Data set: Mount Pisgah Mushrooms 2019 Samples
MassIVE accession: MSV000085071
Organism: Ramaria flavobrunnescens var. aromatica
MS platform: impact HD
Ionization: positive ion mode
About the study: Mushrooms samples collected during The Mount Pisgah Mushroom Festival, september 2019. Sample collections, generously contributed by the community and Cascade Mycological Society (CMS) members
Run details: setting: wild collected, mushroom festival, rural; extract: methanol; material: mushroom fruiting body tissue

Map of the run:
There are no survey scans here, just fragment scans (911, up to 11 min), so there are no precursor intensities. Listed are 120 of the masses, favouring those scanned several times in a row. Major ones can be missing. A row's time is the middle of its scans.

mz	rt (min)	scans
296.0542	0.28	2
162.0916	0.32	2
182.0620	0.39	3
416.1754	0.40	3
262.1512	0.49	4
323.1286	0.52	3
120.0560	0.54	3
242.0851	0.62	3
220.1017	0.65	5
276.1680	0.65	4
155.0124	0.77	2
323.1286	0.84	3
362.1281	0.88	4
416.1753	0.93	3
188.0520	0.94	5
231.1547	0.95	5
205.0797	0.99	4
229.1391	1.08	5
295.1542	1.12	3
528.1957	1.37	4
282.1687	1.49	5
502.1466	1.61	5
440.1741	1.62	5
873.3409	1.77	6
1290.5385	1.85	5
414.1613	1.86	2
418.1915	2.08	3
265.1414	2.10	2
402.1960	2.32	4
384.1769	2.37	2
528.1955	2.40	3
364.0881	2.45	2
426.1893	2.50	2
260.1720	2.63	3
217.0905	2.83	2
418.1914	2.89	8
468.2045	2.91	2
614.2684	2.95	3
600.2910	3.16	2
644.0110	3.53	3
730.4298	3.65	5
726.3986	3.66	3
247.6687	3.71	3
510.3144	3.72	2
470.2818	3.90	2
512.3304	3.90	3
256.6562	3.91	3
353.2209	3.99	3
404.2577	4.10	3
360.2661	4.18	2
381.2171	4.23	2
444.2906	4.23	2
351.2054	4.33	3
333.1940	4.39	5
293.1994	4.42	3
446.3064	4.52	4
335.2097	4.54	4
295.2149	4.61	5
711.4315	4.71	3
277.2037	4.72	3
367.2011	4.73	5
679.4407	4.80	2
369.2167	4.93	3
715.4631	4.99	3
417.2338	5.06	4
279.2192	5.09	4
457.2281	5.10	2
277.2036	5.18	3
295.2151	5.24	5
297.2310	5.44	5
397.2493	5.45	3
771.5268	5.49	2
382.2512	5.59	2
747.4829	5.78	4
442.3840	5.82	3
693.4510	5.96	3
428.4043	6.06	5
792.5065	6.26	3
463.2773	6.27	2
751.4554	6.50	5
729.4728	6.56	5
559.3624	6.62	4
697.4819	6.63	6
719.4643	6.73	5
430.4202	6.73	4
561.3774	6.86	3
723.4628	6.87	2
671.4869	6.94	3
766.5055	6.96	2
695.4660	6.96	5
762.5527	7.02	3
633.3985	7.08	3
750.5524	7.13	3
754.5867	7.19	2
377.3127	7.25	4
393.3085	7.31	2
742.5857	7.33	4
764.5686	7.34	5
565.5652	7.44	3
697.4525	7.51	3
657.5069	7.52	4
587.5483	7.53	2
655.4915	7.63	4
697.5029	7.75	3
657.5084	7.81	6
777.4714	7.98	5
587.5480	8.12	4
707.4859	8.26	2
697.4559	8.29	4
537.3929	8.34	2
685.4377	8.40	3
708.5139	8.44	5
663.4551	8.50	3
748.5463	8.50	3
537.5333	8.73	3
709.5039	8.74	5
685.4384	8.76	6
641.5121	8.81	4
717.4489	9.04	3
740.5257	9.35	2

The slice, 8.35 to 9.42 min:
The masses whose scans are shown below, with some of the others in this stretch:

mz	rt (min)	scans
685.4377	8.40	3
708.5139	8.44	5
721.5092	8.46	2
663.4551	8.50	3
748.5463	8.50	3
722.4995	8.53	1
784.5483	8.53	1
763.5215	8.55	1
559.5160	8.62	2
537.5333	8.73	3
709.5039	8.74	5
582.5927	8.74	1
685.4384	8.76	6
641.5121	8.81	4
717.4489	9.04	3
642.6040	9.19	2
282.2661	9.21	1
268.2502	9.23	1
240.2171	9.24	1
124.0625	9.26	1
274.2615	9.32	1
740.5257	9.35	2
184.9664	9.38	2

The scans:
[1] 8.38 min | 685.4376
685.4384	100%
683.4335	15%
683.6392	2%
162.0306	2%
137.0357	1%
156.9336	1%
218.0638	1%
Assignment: Tentative composition C42H63NaO4P+. This ion alone may not settle the call.

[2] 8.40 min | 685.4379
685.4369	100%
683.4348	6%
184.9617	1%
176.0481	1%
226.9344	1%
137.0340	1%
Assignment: Tentative composition C42H63NaO4P+. This ion alone may not settle the call.

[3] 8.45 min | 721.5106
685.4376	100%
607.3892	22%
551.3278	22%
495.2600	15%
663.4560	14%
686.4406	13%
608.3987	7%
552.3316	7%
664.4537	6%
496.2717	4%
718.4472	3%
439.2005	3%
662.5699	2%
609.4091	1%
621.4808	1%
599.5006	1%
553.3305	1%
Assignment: Tentative composition C44H70N2O4P+. This ion alone may not settle the call. Some main peaks are unassigned, so the spectrum may be mixed.

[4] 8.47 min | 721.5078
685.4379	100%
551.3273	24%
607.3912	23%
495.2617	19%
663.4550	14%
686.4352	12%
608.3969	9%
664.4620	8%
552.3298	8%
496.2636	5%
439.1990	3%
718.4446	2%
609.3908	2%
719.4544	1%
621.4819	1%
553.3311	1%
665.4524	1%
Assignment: Tentative composition C44H70N2O4P+. This ion alone may not settle the call. Some main peaks are unassigned, so the spectrum may be mixed.

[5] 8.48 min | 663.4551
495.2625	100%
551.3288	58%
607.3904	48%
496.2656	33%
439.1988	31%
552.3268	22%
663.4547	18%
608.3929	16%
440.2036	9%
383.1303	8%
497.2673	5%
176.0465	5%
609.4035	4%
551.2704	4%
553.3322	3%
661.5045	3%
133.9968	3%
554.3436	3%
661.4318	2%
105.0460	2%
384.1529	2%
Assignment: Tentative composition C42H64O4P+. This ion alone may not settle the call.

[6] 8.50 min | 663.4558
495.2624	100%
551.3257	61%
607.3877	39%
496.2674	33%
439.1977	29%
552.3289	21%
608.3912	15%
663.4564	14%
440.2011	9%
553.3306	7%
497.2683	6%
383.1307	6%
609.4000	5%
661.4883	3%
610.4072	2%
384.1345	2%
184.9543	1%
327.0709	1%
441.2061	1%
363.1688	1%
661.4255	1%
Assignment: Tentative composition C42H64O4P+. This ion alone may not settle the call.

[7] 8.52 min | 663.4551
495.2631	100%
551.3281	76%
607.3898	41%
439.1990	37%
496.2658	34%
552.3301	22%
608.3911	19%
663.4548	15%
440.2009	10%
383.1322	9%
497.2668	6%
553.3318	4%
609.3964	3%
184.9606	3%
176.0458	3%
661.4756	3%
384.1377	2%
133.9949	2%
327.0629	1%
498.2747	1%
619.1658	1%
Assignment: [M+H]+ of Tris(2,4-di-tert-butylphenyl)phosphate (C42H63O4P); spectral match. CC(C)(C)c1ccc(OP(=O)(Oc2ccc(C(C)(C)C)cc2C(C)(C)C)Oc2ccc(C(C)(C)C)cc2C(C)(C)C)c(C(C)(C)C)c1 Regioisomers cannot be ruled out by MS2. Compound class: Organic acids and derivatives / Organic phosphoric acids and derivatives.
Peaks: 551.3281 C34H48O4P+; 607.3898 C38H56O4P+; 663.4548 C42H64O4P+ precursor

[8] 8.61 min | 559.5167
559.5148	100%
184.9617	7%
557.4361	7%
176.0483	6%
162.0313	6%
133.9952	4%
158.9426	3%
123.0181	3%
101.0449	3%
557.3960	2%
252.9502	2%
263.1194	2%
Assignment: Likely inorganic or metal-containing ion. A better scan would help confirm this. Estimated probability 0.77.

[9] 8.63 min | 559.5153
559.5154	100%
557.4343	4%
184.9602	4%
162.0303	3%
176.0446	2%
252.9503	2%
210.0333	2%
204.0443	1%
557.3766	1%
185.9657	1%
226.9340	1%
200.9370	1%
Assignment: Likely inorganic or metal-containing ion. A better scan would help confirm this. Estimated probability 0.78.

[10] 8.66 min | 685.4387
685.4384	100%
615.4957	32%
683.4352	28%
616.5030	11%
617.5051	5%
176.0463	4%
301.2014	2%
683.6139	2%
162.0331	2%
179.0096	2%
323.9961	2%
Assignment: Tentative composition C42H63NaO4P+. This ion alone may not settle the call.

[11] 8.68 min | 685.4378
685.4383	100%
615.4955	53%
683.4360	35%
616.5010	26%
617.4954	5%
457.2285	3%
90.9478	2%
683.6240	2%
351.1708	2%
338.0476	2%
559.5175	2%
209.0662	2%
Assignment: Tentative composition C42H63NaO4P+. This ion alone may not settle the call.

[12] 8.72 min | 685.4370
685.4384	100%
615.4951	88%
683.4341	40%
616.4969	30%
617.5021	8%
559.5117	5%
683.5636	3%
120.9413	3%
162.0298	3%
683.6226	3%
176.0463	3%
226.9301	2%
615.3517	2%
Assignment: Tentative composition C42H63NaO4P+. This ion alone may not settle the call. Some main peaks are unassigned, so the spectrum may be mixed.

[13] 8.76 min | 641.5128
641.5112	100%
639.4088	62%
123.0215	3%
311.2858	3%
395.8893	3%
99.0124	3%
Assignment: Tentative composition C39H70NaO5+. A better scan would help confirm this.

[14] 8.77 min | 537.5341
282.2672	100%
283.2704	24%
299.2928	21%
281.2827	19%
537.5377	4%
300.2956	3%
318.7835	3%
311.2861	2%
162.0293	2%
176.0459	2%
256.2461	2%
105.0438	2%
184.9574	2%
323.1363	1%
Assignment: Candidate ion formulas, none certain: C34H69N2O2+, score 0.19.

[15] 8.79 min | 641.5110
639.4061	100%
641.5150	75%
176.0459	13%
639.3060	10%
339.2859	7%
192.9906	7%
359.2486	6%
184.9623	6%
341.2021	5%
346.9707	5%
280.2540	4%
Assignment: Tentative composition C39H70NaO5+. A better scan would help confirm this.

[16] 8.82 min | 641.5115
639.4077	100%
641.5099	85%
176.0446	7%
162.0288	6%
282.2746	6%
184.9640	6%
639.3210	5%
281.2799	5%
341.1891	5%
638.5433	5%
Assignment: Tentative composition C39H70NaO5+. A better scan would help confirm this.

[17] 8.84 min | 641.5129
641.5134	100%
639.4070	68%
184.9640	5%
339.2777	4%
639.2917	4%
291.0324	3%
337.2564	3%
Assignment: Tentative composition C39H70NaO5+. A better scan would help confirm this.

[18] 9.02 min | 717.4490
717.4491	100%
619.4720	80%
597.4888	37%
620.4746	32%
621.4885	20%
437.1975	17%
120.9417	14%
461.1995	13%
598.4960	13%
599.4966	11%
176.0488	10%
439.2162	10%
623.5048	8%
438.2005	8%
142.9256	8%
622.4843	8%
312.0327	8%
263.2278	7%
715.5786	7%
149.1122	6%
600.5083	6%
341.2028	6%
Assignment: Probably PA 36:5, C39H67O8P, as [M+Na]+. Estimated probability 0.80.
Peaks: 598.4960 C37H67NaO4+•; 619.4720 C39H64NaO4+; 621.4885 C39H66NaO4+; 717.4491 C39H67NaO8P+ precursor

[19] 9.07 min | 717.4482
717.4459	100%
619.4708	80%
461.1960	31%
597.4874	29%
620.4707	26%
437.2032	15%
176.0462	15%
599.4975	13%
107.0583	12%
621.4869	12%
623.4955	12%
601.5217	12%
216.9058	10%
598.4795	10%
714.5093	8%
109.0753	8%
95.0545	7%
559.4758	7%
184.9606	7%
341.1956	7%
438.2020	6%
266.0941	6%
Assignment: Probably PA 36:5, C39H67O8P, as [M+Na]+.

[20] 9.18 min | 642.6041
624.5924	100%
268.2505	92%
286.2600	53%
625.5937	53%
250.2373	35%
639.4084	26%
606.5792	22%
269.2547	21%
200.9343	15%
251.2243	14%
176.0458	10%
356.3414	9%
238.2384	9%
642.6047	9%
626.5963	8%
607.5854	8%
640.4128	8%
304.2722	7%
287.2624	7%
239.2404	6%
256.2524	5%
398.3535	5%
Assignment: Neutral losses: H2O to 624.5924, 2 H2O to 606.5792.

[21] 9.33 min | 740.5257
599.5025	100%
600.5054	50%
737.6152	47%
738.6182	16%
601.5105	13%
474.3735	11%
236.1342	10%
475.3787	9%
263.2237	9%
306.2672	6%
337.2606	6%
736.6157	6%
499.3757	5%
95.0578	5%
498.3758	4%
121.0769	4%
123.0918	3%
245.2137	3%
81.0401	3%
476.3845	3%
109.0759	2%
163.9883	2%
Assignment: Fragments are those of a phosphatidylethanolamine. Mass fits PE 36:4, C41H74NO8P, as [M+H]+.
Peaks: 475.3787 C30H51O4+; 599.5025 C39H67O4+

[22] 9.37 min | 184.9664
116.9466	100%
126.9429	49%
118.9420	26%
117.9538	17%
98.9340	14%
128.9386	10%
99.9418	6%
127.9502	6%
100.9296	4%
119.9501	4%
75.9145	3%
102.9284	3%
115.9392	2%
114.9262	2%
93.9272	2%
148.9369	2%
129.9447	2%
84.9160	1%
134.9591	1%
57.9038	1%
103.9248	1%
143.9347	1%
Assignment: Likely inorganic or metal-containing ion. Estimated probability 0.80.

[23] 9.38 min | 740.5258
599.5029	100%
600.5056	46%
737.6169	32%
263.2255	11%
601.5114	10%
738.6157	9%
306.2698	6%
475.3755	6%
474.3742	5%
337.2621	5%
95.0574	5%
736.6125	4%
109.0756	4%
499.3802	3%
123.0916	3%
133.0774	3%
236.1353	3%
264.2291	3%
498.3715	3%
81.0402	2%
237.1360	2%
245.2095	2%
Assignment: Fragments are those of a phosphatidylethanolamine. Mass fits PE 36:4, C41H74NO8P, as [M+H]+.
Peaks: 263.2255 C17H29NO+•; 475.3755 C30H51O4+; 599.5029 C39H67O4+

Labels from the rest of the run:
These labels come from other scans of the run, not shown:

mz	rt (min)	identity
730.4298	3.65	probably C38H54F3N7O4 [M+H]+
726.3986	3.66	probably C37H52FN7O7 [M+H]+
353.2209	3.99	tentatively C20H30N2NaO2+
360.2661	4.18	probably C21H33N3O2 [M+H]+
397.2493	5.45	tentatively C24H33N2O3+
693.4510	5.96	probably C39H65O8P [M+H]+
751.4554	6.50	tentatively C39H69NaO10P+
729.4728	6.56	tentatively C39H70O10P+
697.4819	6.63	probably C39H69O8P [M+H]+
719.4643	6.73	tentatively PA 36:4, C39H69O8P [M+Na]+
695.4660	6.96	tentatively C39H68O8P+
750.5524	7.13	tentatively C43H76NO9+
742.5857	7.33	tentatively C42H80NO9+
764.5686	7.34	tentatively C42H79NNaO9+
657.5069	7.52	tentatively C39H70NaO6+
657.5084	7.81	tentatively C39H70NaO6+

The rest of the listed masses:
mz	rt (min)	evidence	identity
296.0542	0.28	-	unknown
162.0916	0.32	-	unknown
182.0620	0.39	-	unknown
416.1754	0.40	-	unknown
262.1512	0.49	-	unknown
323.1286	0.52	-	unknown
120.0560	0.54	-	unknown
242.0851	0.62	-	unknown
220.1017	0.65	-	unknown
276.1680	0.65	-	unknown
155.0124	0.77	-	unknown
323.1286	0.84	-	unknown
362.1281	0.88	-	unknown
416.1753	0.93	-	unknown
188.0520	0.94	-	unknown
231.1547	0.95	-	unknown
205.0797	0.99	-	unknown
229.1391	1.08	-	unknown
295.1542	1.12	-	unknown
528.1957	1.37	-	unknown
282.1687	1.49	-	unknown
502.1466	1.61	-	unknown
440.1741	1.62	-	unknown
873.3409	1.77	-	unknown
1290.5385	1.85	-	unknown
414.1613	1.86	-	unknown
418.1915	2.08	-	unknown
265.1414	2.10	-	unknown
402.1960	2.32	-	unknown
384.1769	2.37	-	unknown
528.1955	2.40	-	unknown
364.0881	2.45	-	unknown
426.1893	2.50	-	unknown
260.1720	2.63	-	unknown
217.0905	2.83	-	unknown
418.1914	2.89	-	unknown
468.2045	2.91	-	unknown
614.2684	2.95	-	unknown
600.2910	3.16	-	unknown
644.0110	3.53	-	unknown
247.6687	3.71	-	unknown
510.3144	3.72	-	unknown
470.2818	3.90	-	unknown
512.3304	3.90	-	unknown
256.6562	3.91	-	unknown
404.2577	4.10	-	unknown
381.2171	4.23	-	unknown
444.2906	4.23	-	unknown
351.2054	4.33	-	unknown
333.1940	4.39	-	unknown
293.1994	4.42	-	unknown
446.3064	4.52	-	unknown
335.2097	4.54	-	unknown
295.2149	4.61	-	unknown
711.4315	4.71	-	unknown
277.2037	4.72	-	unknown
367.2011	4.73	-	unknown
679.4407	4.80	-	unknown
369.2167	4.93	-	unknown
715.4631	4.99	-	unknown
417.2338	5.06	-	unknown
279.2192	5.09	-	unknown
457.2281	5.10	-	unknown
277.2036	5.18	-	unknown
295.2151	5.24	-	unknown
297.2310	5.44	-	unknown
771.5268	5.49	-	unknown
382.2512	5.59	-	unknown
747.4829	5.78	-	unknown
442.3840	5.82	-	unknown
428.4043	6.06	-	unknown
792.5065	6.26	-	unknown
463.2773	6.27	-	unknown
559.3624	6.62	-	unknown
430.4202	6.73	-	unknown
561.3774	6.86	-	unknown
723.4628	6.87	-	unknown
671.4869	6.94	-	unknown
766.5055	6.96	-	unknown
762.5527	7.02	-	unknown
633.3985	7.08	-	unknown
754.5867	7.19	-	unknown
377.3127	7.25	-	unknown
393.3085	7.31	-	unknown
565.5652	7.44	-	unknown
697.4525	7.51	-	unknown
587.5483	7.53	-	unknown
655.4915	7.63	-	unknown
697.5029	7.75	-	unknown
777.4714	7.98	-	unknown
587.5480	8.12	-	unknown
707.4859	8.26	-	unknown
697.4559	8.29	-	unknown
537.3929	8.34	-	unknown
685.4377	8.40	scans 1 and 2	tentatively C42H63NaO4P+
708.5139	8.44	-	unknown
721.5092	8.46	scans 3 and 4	tentatively C44H70N2O4P+ (the spectrum may be mixed)
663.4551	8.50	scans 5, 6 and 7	putatively Tris(2,4-di-tert-butylphenyl)phosphate, C42H63O4P [M+H]+, usually a lab contaminant
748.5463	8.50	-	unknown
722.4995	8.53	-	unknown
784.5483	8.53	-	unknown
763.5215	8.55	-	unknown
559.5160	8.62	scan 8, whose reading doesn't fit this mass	unknown
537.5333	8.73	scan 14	unknown
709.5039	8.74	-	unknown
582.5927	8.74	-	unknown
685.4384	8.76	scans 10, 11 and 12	tentatively C42H63NaO4P+
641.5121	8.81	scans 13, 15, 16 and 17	tentatively C39H70NaO5+
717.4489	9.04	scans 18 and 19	likely PA 36:5, C39H67O8P [M+Na]+
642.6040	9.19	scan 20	unknown
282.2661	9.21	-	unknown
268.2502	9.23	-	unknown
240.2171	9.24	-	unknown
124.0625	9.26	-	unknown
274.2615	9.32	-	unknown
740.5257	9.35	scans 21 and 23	PE 36:4, C41H74NO8P [M+H]+
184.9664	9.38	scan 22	probably an inorganic or metal-containing ion